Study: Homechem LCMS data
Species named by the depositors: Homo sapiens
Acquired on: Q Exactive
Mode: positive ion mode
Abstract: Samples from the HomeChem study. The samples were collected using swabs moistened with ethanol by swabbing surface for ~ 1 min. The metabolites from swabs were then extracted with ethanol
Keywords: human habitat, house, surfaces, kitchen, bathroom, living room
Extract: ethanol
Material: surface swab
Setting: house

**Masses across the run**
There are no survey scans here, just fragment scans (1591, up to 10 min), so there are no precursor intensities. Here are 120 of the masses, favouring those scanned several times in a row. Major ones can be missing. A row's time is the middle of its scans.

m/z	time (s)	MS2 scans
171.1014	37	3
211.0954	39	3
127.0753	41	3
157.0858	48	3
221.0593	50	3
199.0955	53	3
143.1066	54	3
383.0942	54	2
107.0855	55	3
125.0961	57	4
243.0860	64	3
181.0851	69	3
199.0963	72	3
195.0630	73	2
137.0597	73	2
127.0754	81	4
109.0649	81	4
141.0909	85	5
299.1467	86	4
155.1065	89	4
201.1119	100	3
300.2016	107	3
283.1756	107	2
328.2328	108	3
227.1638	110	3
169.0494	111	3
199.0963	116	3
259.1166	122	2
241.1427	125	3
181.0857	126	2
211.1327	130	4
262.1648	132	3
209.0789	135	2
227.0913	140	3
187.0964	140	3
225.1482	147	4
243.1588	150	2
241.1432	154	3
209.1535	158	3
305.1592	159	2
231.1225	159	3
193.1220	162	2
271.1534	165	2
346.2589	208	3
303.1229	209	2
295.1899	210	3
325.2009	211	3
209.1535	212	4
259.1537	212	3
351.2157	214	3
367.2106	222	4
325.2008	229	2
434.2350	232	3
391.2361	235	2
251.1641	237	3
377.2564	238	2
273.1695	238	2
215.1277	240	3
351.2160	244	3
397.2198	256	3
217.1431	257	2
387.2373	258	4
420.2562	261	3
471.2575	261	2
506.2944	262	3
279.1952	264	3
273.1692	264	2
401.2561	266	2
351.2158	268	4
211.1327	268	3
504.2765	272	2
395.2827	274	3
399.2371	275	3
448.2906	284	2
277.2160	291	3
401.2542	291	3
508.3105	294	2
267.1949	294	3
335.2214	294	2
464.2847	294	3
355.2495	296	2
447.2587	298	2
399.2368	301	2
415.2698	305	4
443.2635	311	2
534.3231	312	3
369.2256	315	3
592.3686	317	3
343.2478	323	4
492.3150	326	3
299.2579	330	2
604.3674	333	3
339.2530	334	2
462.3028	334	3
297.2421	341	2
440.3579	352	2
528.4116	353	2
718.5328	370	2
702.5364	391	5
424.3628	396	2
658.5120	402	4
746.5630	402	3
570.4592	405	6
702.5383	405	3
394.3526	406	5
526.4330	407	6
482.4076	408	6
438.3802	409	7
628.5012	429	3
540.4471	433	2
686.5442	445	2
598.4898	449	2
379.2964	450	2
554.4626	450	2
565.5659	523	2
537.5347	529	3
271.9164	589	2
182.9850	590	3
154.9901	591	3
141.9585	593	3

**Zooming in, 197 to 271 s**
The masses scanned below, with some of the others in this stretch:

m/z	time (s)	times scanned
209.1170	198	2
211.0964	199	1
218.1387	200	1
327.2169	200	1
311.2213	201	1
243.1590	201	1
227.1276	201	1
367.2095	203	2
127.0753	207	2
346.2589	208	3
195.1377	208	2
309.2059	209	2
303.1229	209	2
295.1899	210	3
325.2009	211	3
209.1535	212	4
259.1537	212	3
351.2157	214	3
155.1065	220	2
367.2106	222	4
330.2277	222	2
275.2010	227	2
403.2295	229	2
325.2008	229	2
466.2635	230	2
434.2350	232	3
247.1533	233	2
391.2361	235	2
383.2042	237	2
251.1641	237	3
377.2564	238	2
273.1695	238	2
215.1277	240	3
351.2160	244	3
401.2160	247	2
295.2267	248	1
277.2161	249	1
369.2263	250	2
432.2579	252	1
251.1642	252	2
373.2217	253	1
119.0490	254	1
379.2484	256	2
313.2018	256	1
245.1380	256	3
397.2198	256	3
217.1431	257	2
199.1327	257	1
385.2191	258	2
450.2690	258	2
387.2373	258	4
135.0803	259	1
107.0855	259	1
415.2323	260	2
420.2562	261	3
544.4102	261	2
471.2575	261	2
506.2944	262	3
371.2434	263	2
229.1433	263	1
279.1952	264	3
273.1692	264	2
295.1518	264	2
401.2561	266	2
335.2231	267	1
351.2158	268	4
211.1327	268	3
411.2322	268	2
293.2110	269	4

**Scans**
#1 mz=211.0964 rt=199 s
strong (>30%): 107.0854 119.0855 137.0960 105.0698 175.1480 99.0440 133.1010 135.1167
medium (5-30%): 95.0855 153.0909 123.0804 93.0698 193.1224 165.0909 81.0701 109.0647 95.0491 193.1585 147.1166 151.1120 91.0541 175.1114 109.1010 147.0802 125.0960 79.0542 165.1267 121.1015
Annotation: The ion is C11H15O4+. Estimated probability 1.00.
Peak formulas, by exact mass:
79.0542 C6H7+ (loss of C5H8O4)
81.0701 C6H9+ (loss of C5H6O4)
91.0541 C7H7+ (loss of C4H8O4)
93.0698 C7H9+ (loss of C4H6O4)
95.0491 C6H7O+ (loss of C5H8O3)
95.0855 C7H11+ (loss of C4H4O4)
99.0440 C5H7O2+ (loss of C6H8O2)
105.0698 C8H9+ (loss of C3H6O4)
107.0854 C8H11+ (loss of C3H4O4)
109.0647 C7H9O+ (loss of C4H6O3)
109.1010 C8H13+ (loss of C3H2O4)
119.0855 C9H11+ (loss of C2H4O4)
121.1015 C9H13+ (loss of C2H2O4)
133.1010 C10H13+ (loss of CH2O4)
137.0960 C9H13O+ (loss of C2H2O3)
147.0802 C10H11O+ (loss of CH2O2 + H2O)
153.0909 C9H13O2+ (loss of C2H2O2)
165.0909 C10H13O2+ (loss of CH2O2)

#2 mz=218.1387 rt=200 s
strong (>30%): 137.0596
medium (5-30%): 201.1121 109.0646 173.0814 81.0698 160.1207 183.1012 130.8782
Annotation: The ion is C10H20NO4+. Estimated probability 1.00.
Peak formulas, by exact mass:
81.0698 C6H9+ (loss of C4H11NO4)
109.0646 C7H9O+
137.0596 C8H9O2+
173.0814 C8H13O4+ (loss of C2H7N)
183.1012 C10H15O3+ (loss of H2O + NH3)
201.1121 C10H17O4+ (loss of NH3)

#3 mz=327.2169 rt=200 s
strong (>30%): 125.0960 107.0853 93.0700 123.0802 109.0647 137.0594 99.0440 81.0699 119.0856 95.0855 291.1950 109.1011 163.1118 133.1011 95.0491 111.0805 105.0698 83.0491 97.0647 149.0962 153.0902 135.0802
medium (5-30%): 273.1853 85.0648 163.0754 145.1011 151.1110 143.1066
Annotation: Ion C18H31O5+, likely [M+H]+ of C18H30O5; structure open. Estimated probability 0.94.
Peak formulas, by exact mass:
81.0699 C6H9+
83.0491 C5H7O+
85.0648 C5H9O+
93.0700 C7H9+
95.0491 C6H7O+
95.0855 C7H11+
97.0647 C6H9O+
99.0440 C5H7O2+
105.0698 C8H9+
107.0853 C8H11+
109.0647 C7H9O+
109.1011 C8H13+
111.0805 C7H11O+
119.0856 C9H11+
133.1011 C10H13+ (loss of C8H18O5)
137.0594 C8H9O2+ (loss of C10H22O3)
143.1066 C8H15O2+ (loss of C10H16O3)
145.1011 C11H13+
149.0962 C10H13O+ (loss of C8H18O4)
151.1110 C10H15O+ (loss of C8H16O4)
153.0902 C9H13O2+ (loss of C9H18O3)
163.0754 C10H11O2+
163.1118 C11H15O+ (loss of C7H16O4)
273.1853 C18H25O2+ (loss of 3 H2O)
291.1950 C18H27O3+ (loss of 2 H2O)

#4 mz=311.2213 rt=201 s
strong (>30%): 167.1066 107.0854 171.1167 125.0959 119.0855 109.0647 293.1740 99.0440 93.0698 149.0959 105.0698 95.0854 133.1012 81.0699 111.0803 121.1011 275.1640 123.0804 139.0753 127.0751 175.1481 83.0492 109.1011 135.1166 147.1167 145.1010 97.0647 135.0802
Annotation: The ion is C18H31O4+. Estimated probability 1.00.
Peak formulas, by exact mass:
81.0699 C6H9+
83.0492 C5H7O+
93.0698 C7H9+
95.0854 C7H11+
97.0647 C6H9O+
99.0440 C5H7O2+
105.0698 C8H9+
107.0854 C8H11+
109.0647 C7H9O+
109.1011 C8H13+
111.0803 C7H11O+
119.0855 C9H11+ (loss of C9H20O4)
121.1011 C9H13+ (loss of C9H18O4)
127.0751 C7H11O2+ (loss of C11H20O2)
133.1012 C10H13+ (loss of C8H18O4)
135.1166 C10H15+ (loss of C8H16O4)
139.0753 C8H11O2+ (loss of C10H20O2)
145.1010 C11H13+
147.1167 C11H15+ (loss of C7H16O4)
149.0959 C10H13O+ (loss of C8H18O3)
167.1066 C10H15O2+ (loss of C8H16O2)
171.1167 C13H15+
175.1481 C13H19+ (loss of C5H12O4)

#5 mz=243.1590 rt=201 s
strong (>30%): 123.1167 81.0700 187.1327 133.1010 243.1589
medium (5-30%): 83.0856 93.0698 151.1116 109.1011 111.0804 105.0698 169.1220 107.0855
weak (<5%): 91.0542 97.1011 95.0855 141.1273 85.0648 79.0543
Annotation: Ion C13H23O4+, likely [M+H]+ of C13H22O4; structure open. Estimated probability 0.96.
Peak formulas, by exact mass:
81.0700 C6H9+ (loss of C7H14O4)
83.0856 C6H11+ (loss of C7H12O4)
91.0542 C7H7+
93.0698 C7H9+ (loss of C6H14O4)
95.0855 C7H11+ (loss of C6H12O4)
97.1011 C7H13+ (loss of C6H10O4)
105.0698 C8H9+
107.0855 C8H11+ (loss of C5H12O4)
109.1011 C8H13+ (loss of C5H10O4)
111.0804 C7H11O+ (loss of C6H12O3)
123.1167 C9H15+ (loss of C4H8O4)
133.1010 C10H13+
151.1116 C10H15O+ (loss of C3H8O3)
169.1220 C10H17O2+ (loss of C3H6O2)
187.1327 C10H19O3+ (loss of C3H4O)
243.1589 precursor

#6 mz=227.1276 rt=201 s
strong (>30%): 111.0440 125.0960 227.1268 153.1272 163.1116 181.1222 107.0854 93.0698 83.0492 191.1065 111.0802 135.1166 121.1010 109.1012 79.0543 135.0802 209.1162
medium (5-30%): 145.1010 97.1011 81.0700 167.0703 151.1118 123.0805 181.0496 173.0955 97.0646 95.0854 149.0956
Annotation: The ion is C12H19O4+. Estimated probability 1.00.
Peak formulas, by exact mass:
79.0543 C6H7+ (loss of C6H12O4)
81.0700 C6H9+ (loss of C6H10O4)
83.0492 C5H7O+ (loss of C7H12O3)
93.0698 C7H9+ (loss of C5H10O4)
95.0854 C7H11+ (loss of C5H8O4)
97.0646 C6H9O+ (loss of C6H10O3)
97.1011 C7H13+ (loss of C5H6O4)
107.0854 C8H11+ (loss of C4H8O4)
109.1012 C8H13+ (loss of C4H6O4)
111.0440 C6H7O2+ (loss of C6H12O2)
111.0802 C7H11O+ (loss of C5H8O3)
121.1010 C9H13+ (loss of C3H6O4)
135.1166 C10H15+ (loss of C2H4O4)
145.1010 C11H13+
149.0956 C10H13O+ (loss of C2H6O3)
151.1118 C10H15O+ (loss of C2H4O3)
153.1272 C10H17O+ (loss of C2H2O3)
163.1116 C11H15O+ (loss of CH2O2 + H2O)
167.0703 C9H11O3+ (loss of C3H8O)
173.0955 C12H13O+ (loss of 3 H2O)
181.1222 C11H17O2+ (loss of CH2O2)
191.1065 C12H15O2+ (loss of 2 H2O)
209.1162 C12H17O3+ (loss of H2O)
227.1268 precursor

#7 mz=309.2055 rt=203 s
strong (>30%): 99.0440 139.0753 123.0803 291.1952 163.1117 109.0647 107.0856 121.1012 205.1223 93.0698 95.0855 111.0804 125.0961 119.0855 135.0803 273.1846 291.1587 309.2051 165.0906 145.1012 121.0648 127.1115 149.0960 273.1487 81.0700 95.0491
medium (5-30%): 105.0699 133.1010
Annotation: The ion is C18H29O4+. Estimated probability 1.00.
Peak formulas, by exact mass:
81.0700 C6H9+
93.0698 C7H9+
95.0491 C6H7O+
95.0855 C7H11+
99.0440 C5H7O2+
105.0699 C8H9+
107.0856 C8H11+
109.0647 C7H9O+
111.0804 C7H11O+ (loss of C11H18O3)
119.0855 C9H11+ (loss of C9H18O4)
121.0648 C8H9O+ (loss of C10H20O3)
121.1012 C9H13+ (loss of C9H16O4)
127.1115 C8H15O+ (loss of C10H14O3)
133.1010 C10H13+ (loss of C8H16O4)
139.0753 C8H11O2+ (loss of C10H18O2)
145.1012 C11H13+ (loss of C7H16O4)
149.0960 C10H13O+ (loss of C8H16O3)
163.1117 C11H15O+ (loss of C7H14O3)
165.0906 C10H13O2+ (loss of C8H16O2)
205.1223 C13H17O2+ (loss of C5H12O2)
273.1846 C18H25O2+ (loss of 2 H2O)
291.1952 C18H27O3+ (loss of H2O)
309.2051 precursor

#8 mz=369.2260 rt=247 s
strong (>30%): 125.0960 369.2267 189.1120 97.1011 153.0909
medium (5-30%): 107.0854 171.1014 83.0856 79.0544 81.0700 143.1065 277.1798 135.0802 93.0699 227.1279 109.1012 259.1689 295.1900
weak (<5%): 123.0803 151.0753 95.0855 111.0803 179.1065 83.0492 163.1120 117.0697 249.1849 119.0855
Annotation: The ion is C20H33O6+. Estimated probability 1.00.
Peak formulas, by exact mass:
79.0544 C6H7+
81.0700 C6H9+
83.0856 C6H11+
93.0699 C7H9+
95.0855 C7H11+
97.1011 C7H13+
107.0854 C8H11+
109.1012 C8H13+
111.0803 C7H11O+
143.1065 C8H15O2+
151.0753 C9H11O2+
153.0909 C9H13O2+
171.1014 C9H15O3+ (loss of C11H18O3)
179.1065 C11H15O2+ (loss of C9H18O4)
189.1120 C9H17O4+ (loss of C11H16O2)
227.1279 C12H19O4+ (loss of C8H14O2)
259.1689 C17H23O2+
277.1798 C17H25O3+ (loss of C3H8O3)
295.1900 C17H27O4+ (loss of C3H6O2)
369.2267 precursor

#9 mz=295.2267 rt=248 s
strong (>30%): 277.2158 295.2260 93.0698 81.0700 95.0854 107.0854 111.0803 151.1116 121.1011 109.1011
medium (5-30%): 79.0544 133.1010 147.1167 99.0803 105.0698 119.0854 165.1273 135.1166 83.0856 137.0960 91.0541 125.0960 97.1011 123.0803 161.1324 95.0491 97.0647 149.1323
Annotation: The ion is C18H31O3+. Estimated probability 1.00.
Peak formulas, by exact mass:
79.0544 C6H7+
81.0700 C6H9+
83.0856 C6H11+
91.0541 C7H7+
93.0698 C7H9+
95.0491 C6H7O+
95.0854 C7H11+
97.0647 C6H9O+ (loss of C12H22O2)
97.1011 C7H13+ (loss of C11H18O3)
99.0803 C6H11O+ (loss of C12H20O2)
105.0698 C8H9+ (loss of C10H22O3)
107.0854 C8H11+ (loss of C10H20O3)
109.1011 C8H13+ (loss of C10H18O3)
111.0803 C7H11O+ (loss of C11H20O2)
119.0854 C9H11+ (loss of C9H20O3)
121.1011 C9H13+ (loss of C9H18O3)
133.1010 C10H13+ (loss of C8H18O3)
135.1166 C10H15+ (loss of C8H16O3)
137.0960 C9H13O+ (loss of C9H18O2)
147.1167 C11H15+ (loss of C7H16O3)
149.1323 C11H17+ (loss of C7H14O3)
151.1116 C10H15O+ (loss of C8H16O2)
161.1324 C12H17+ (loss of C6H14O3)
165.1273 C11H17O+ (loss of C7H14O2)
277.2158 C18H29O2+ (loss of H2O)
295.2260 precursor

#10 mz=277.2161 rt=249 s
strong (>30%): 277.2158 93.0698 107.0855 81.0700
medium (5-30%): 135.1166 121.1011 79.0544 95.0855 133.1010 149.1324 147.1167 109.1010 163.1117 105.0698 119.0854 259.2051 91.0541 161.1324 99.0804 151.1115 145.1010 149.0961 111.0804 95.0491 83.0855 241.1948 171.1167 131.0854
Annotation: The ion is C18H29O2+. Estimated probability 1.00.
Peak formulas, by exact mass:
79.0544 C6H7+ (loss of C12H22O2)
81.0700 C6H9+ (loss of C12H20O2)
83.0855 C6H11+ (loss of C12H18O2)
91.0541 C7H7+ (loss of C11H22O2)
93.0698 C7H9+ (loss of C11H20O2)
95.0491 C6H7O+ (loss of C12H22O)
95.0855 C7H11+ (loss of C11H18O2)
99.0804 C6H11O+ (loss of C12H18O)
105.0698 C8H9+ (loss of C10H20O2)
107.0855 C8H11+ (loss of C10H18O2)
109.1010 C8H13+ (loss of C10H16O2)
111.0804 C7H11O+ (loss of C11H18O)
119.0854 C9H11+ (loss of C9H18O2)
121.1011 C9H13+ (loss of C9H16O2)
131.0854 C10H11+ (loss of C8H18O2)
133.1010 C10H13+ (loss of C8H16O2)
135.1166 C10H15+ (loss of C8H14O2)
145.1010 C11H13+ (loss of C7H16O2)
147.1167 C11H15+ (loss of C7H14O2)
149.0961 C10H13O+ (loss of C8H16O)
149.1324 C11H17+ (loss of C7H12O2)
151.1115 C10H15O+ (loss of C8H14O)
161.1324 C12H17+ (loss of C6H12O2)
163.1117 C11H15O+ (loss of C7H14O)
241.1948 C18H25+ (loss of 2 H2O)
259.2051 C18H27O+ (loss of H2O)
277.2158 precursor

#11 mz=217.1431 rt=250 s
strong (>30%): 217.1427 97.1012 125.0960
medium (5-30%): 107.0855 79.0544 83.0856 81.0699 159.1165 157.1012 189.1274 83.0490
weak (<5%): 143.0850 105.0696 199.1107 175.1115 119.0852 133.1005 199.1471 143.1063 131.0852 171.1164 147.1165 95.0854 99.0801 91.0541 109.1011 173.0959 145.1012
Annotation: The ion is C11H21O4+. Estimated probability 1.00.
Peak formulas, by exact mass:
79.0544 C6H7+
81.0699 C6H9+ (loss of C5H12O4)
83.0490 C5H7O+ (loss of C6H14O3)
83.0856 C6H11+ (loss of C5H10O4)
95.0854 C7H11+ (loss of C4H10O4)
97.1012 C7H13+ (loss of C4H8O4)
105.0696 C8H9+
107.0855 C8H11+
119.0852 C9H11+
131.0852 C10H11+
133.1005 C10H13+
143.1063 C8H15O2+ (loss of C3H6O2)
217.1427 precursor

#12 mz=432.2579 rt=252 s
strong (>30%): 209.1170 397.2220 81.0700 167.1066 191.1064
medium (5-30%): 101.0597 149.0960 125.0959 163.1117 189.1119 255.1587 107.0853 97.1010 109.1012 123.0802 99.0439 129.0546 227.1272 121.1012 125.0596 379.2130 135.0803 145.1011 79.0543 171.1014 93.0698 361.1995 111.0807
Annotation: Ion C21H38NO8+, likely [M+NH4]+ of C21H34O8; structure open. Estimated probability 0.99.
Peak formulas, by exact mass:
79.0543 C6H7+
81.0700 C6H9+
93.0698 C7H9+
97.1010 C7H13+
99.0439 C5H7O2+
101.0597 C5H9O2+
107.0853 C8H11+
109.1012 C8H13+
111.0807 C7H11O+
121.1012 C9H13+
125.0596 C7H9O2+
129.0546 C6H9O3+
145.1011 C11H13+
149.0960 C10H13O+
163.1117 C11H15O+
167.1066 C10H15O2+
171.1014 C9H15O3+
189.1119 C9H17O4+
191.1064 C12H15O2+
209.1170 C12H17O3+
227.1272 C12H19O4+
255.1587 C14H23O4+ (loss of C7H15NO4)
361.1995 C21H29O5+
397.2220 C21H33O7+ (loss of H2O + NH3)

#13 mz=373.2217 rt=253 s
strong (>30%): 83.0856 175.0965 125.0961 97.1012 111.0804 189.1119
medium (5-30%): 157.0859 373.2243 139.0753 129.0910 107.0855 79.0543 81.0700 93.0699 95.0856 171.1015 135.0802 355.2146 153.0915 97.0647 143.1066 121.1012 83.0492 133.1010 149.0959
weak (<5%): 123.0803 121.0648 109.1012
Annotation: Tentative composition C19H33O7+. Estimated probability 0.88.
Peak formulas, by exact mass:
79.0543 C6H7+
81.0700 C6H9+
83.0492 C5H7O+
83.0856 C6H11+
93.0699 C7H9+
95.0856 C7H11+
97.0647 C6H9O+
97.1012 C7H13+
107.0855 C8H11+
111.0804 C7H11O+
121.0648 C8H9O+
121.1012 C9H13+
129.0910 C7H13O2+
133.1010 C10H13+
139.0753 C8H11O2+
143.1066 C8H15O2+
149.0959 C10H13O+
153.0915 C9H13O2+
157.0859 C8H13O3+
171.1015 C9H15O3+
175.0965 C8H15O4+ (loss of C11H18O3)
189.1119 C9H17O4+ (loss of C10H16O3)
373.2243 precursor

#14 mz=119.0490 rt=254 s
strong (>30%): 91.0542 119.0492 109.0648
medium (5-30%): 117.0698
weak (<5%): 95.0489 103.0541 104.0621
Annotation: The ion is C8H7O+. Estimated probability 1.00.
Peak formulas, by exact mass:
91.0542 C7H7+ (loss of CO)
119.0492 precursor

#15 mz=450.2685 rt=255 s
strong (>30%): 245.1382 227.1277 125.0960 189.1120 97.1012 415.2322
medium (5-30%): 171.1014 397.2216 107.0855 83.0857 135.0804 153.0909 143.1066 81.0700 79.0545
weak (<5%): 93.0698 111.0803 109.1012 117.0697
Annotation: Tentative composition C21H40NO9+.
Peak formulas, by exact mass:
79.0545 C6H7+
81.0700 C6H9+
83.0857 C6H11+
93.0698 C7H9+
97.1012 C7H13+
107.0855 C8H11+
143.1066 C8H15O2+
153.0909 C9H13O2+
171.1014 C9H15O3+
189.1120 C9H17O4+
227.1277 C12H19O4+
245.1382 C12H21O5+
397.2216 C21H33O7+ (loss of 2 H2O + NH3)
415.2322 C21H35O8+ (loss of H2O + NH3)

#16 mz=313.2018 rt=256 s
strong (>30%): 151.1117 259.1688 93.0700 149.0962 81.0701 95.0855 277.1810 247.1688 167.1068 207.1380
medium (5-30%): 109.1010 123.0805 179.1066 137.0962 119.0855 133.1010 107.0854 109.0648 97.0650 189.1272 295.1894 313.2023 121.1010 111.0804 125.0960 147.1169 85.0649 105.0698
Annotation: The ion is C17H29O5+. Estimated probability 0.97.
Peak formulas, by exact mass:
81.0701 C6H9+
85.0649 C5H9O+
93.0700 C7H9+
95.0855 C7H11+
97.0650 C6H9O+
105.0698 C8H9+
107.0854 C8H11+
109.0648 C7H9O+
109.1010 C8H13+
111.0804 C7H11O+
119.0855 C9H11+ (loss of C8H18O5)
121.1010 C9H13+ (loss of C8H16O5)
133.1010 C10H13+ (loss of C7H16O5)
137.0962 C9H13O+ (loss of C8H16O4)
147.1169 C11H15+ (loss of C6H14O5)
149.0962 C10H13O+ (loss of C7H16O4)
151.1117 C10H15O+ (loss of C7H14O4)
167.1068 C10H15O2+ (loss of C7H14O3)
179.1066 C11H15O2+ (loss of C6H14O3)
207.1380 C13H19O2+ (loss of C4H10O3)
247.1688 C16H23O2+
259.1688 C17H23O2+ (loss of 3 H2O)
295.1894 C17H27O4+ (loss of H2O)
313.2023 precursor

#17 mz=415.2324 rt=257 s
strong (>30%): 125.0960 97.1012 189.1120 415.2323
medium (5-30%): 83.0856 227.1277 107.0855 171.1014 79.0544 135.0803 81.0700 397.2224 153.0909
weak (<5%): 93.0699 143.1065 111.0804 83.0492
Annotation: The ion is C21H35O8+. Estimated probability 0.94.
Peak formulas, by exact mass:
79.0544 C6H7+
81.0700 C6H9+
83.0856 C6H11+
93.0699 C7H9+
97.1012 C7H13+
107.0855 C8H11+
143.1065 C8H15O2+
153.0909 C9H13O2+
171.1014 C9H15O3+
189.1120 C9H17O4+
227.1277 C12H19O4+ (loss of C9H16O4)
397.2224 C21H33O7+ (loss of H2O)
415.2323 precursor

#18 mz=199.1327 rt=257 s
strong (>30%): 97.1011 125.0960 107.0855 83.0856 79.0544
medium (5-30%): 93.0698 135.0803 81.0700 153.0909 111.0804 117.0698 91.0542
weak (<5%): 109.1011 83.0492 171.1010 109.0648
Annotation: The ion is C11H19O3+. Estimated probability 1.00.
Peak formulas, by exact mass:
79.0544 C6H7+ (loss of C5H12O3)
81.0700 C6H9+ (loss of C5H10O3)
83.0492 C5H7O+ (loss of C6H12O2)
83.0856 C6H11+ (loss of C5H8O3)
91.0542 C7H7+
93.0698 C7H9+ (loss of C4H10O3)
97.1011 C7H13+ (loss of C4H6O3)
107.0855 C8H11+ (loss of C3H8O3)
109.1011 C8H13+ (loss of C3H6O3)
111.0804 C7H11O+ (loss of C4H8O2)
117.0698 C9H9+
153.0909 C9H13O2+ (loss of C2H6O)
Structure candidates for C11H20O4 [M+H-H2O]+, most likely first:
azelaic acid monoethyl ester, CCOC(=O)CCCCCCCC(=O)O: 0.30
other: 0.70

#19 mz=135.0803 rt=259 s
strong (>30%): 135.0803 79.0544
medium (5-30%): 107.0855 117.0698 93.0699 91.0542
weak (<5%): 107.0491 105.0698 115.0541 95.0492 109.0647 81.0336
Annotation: The ion is C9H11O+. Estimated probability 1.00.
Peak formulas, by exact mass:
79.0544 C6H7+ (loss of C3H4O)
91.0542 C7H7+ (loss of C2H4O)
93.0699 C7H9+ (loss of C2H2O)
105.0698 C8H9+ (loss of CH2O)
107.0491 C7H7O+ (loss of C2H4)
107.0855 C8H11+ (loss of CO)
117.0698 C9H9+ (loss of H2O)

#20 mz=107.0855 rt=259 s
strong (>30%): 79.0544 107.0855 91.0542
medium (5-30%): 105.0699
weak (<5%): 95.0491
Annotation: The ion is C8H11+. Estimated probability 1.00.
Peak formulas, by exact mass:
79.0544 C6H7+ (loss of C2H4)
91.0542 C7H7+ (loss of CH4)
107.0855 precursor

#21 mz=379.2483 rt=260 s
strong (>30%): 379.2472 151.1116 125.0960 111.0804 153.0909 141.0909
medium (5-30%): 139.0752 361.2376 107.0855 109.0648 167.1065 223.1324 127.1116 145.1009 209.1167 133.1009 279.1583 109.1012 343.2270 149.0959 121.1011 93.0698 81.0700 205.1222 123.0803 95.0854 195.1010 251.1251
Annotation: Tentative composition C22H35O5+. Estimated probability 0.85.
Peak formulas, by exact mass:
81.0700 C6H9+
93.0698 C7H9+
95.0854 C7H11+
107.0855 C8H11+
109.0648 C7H9O+
109.1012 C8H13+
111.0804 C7H11O+
121.1011 C9H13+
127.1116 C8H15O+
133.1009 C10H13+
139.0752 C8H11O2+
141.0909 C8H13O2+
145.1009 C11H13+
149.0959 C10H13O+
151.1116 C10H15O+
153.0909 C9H13O2+
167.1065 C10H15O2+
195.1010 C11H15O3+ (loss of C11H20O2)
205.1222 C13H17O2+ (loss of C9H18O3)
209.1167 C12H17O3+ (loss of C10H18O2)
223.1324 C13H19O3+ (loss of C9H16O2)
279.1583 C16H23O4+ (loss of C6H12O)
343.2270 C22H31O3+ (loss of 2 H2O)
361.2376 C22H33O4+ (loss of H2O)
379.2472 precursor

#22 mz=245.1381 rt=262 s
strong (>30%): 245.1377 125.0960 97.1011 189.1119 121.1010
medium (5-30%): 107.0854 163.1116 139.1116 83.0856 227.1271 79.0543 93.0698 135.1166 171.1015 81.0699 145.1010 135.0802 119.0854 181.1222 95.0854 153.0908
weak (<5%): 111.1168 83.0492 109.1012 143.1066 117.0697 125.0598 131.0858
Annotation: The ion is C12H21O5+. Another ion of the same compound would help confirm this. Estimated probability 0.98.
Peak formulas, by exact mass:
79.0543 C6H7+ (loss of C6H14O5)
81.0699 C6H9+ (loss of C6H12O5)
83.0492 C5H7O+ (loss of C7H14O4)
83.0856 C6H11+ (loss of C6H10O5)
93.0698 C7H9+ (loss of C5H12O5)
95.0854 C7H11+ (loss of C5H10O5)
97.1011 C7H13+ (loss of C5H8O5)
107.0854 C8H11+ (loss of C4H10O5)
109.1012 C8H13+ (loss of C4H8O5)
111.1168 C8H15+ (loss of C4H6O5)
117.0697 C9H9+
119.0854 C9H11+
121.1010 C9H13+ (loss of C3H8O5)
125.0598 C7H9O2+ (loss of C5H12O3)
131.0858 C10H11+
135.1166 C10H15+ (loss of C2H6O5)
139.1116 C9H15O+ (loss of C3H6O4)
143.1066 C8H15O2+ (loss of C4H6O3)
145.1010 C11H13+
153.0908 C9H13O2+ (loss of C3H8O3)
163.1116 C11H15O+
171.1015 C9H15O3+ (loss of C3H6O2)
181.1222 C11H17O2+ (loss of CH2O2 + H2O)
189.1119 C9H17O4+ (loss of C3H4O)
227.1271 C12H19O4+ (loss of H2O)
245.1377 precursor

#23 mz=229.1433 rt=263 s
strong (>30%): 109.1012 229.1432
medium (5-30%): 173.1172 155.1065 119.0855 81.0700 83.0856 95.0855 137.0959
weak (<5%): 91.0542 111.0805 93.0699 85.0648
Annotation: Ion C12H21O4+, likely [M+H]+ of C12H20O4; structure open. Estimated probability 0.92.
Peak formulas, by exact mass:
81.0700 C6H9+ (loss of C6H12O4)
83.0856 C6H11+ (loss of C6H10O4)
91.0542 C7H7+
95.0855 C7H11+ (loss of C5H10O4)
109.1012 C8H13+ (loss of C4H8O4)
111.0805 C7H11O+ (loss of C5H10O3)
119.0855 C9H11+
137.0959 C9H13O+ (loss of C3H8O3)
155.1065 C9H15O2+ (loss of C3H6O2)
173.1172 C9H17O3+ (loss of C3H4O)
229.1432 precursor

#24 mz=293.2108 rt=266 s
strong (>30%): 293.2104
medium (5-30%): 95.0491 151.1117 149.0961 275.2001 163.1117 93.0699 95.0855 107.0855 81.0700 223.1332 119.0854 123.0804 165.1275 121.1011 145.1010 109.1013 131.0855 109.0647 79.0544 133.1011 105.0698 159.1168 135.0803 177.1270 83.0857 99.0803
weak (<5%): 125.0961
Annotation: The ion is C18H29O3+. Estimated probability 1.00.
Peak formulas, by exact mass:
79.0544 C6H7+
81.0700 C6H9+
83.0857 C6H11+
93.0699 C7H9+
95.0491 C6H7O+ (loss of C12H22O2)
95.0855 C7H11+ (loss of C11H18O3)
99.0803 C6H11O+ (loss of C12H18O2)
105.0698 C8H9+ (loss of C10H20O3)
107.0855 C8H11+ (loss of C10H18O3)
109.0647 C7H9O+ (loss of C11H20O2)
109.1013 C8H13+ (loss of C10H16O3)
119.0854 C9H11+ (loss of C9H18O3)
121.1011 C9H13+ (loss of C9H16O3)
131.0855 C10H11+ (loss of C8H18O3)
133.1011 C10H13+ (loss of C8H16O3)
145.1010 C11H13+ (loss of C7H16O3)
149.0961 C10H13O+ (loss of C8H16O2)
151.1117 C10H15O+ (loss of C8H14O2)
159.1168 C12H15+ (loss of C6H14O3)
163.1117 C11H15O+ (loss of C7H14O2)
165.1275 C11H17O+ (loss of C7H12O2)
177.1270 C12H17O+ (loss of C6H12O2)
223.1332 C13H19O3+ (loss of C5H10)
275.2001 C18H27O2+ (loss of H2O)
293.2104 precursor

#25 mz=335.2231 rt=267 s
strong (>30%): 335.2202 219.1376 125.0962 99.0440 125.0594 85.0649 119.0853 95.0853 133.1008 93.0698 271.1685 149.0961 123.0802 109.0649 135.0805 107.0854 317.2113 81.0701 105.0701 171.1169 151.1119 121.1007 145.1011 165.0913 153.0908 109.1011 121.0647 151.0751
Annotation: The ion is C20H31O4+. Estimated probability 1.00.
Peak formulas, by exact mass:
81.0701 C6H9+
85.0649 C5H9O+
93.0698 C7H9+
95.0853 C7H11+
99.0440 C5H7O2+
105.0701 C8H9+
107.0854 C8H11+
109.0649 C7H9O+
109.1011 C8H13+
119.0853 C9H11+
121.0647 C8H9O+
121.1007 C9H13+
125.0594 C7H9O2+
133.1008 C10H13+
145.1011 C11H13+ (loss of C9H18O4)
149.0961 C10H13O+ (loss of C10H18O3)
151.0751 C9H11O2+ (loss of C11H20O2)
151.1119 C10H15O+ (loss of C10H16O3)
153.0908 C9H13O2+ (loss of C11H18O2)
165.0913 C10H13O2+ (loss of C10H18O2)
171.1169 C13H15+ (loss of C7H16O4)
219.1376 C14H19O2+ (loss of C6H12O2)
271.1685 C18H23O2+
317.2113 C20H29O3+ (loss of H2O)
335.2202 precursor

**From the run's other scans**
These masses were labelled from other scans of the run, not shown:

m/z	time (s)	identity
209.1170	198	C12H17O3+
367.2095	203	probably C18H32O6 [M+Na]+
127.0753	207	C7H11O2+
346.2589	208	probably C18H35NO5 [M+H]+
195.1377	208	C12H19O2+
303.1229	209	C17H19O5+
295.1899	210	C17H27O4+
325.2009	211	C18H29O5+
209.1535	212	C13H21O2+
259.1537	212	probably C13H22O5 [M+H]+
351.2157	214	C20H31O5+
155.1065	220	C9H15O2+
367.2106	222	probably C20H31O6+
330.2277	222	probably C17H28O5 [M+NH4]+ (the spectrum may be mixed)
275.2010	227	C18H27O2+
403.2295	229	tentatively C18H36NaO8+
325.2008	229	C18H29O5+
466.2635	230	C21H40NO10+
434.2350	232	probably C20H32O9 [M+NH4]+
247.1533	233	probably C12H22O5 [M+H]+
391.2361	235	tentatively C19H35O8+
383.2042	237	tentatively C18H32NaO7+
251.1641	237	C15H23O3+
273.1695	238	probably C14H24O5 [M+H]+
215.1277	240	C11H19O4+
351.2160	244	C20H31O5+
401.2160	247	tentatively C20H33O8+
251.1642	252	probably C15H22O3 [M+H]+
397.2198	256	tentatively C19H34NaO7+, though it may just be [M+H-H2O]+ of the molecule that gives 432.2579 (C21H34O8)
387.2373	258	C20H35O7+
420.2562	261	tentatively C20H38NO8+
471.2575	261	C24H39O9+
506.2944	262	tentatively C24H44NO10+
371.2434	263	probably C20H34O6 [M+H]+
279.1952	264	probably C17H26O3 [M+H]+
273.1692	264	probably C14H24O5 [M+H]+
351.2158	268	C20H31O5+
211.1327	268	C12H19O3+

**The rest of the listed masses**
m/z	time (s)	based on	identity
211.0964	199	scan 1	C11H15O4+
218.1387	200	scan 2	C10H20NO4+
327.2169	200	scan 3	probably C18H30O5 [M+H]+
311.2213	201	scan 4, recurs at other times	C18H31O4+ (perhaps background, or a peak's tail)
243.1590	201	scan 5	probably C13H22O4 [M+H]+
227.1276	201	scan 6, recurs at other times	C12H19O4+ (perhaps background, or a peak's tail)
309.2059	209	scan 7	C18H29O4+
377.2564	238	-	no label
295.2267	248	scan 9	C18H31O3+
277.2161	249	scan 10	C18H29O2+
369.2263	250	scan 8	C20H33O6+
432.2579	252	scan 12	probably C21H34O8 [M+NH4]+
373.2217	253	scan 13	tentatively C19H33O7+
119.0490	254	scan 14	C8H7O+
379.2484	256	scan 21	tentatively C22H35O5+
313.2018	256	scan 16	C17H29O5+
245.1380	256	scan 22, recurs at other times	probably C12H21O5+ (perhaps background, or a peak's tail)
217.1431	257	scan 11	C11H21O4+
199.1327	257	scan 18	C11H19O3+
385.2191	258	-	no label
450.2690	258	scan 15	tentatively C21H40NO9+
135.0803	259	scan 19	C9H11O+
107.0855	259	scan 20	C8H11+
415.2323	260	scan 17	C21H35O8+
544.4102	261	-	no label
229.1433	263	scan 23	probably C12H20O4 [M+H]+
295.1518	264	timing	probably [M+Na]+ of the molecule that gives 273.1692 (C14H24O5)
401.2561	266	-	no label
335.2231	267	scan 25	C20H31O4+
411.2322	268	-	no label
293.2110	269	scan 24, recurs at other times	C18H29O3+ (perhaps background, or a peak's tail)

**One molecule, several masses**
- At 264 s, 2 masses probably come from one molecule, C14H24O5: 273.1692 [M+H]+ and 295.1518 [M+Na]+.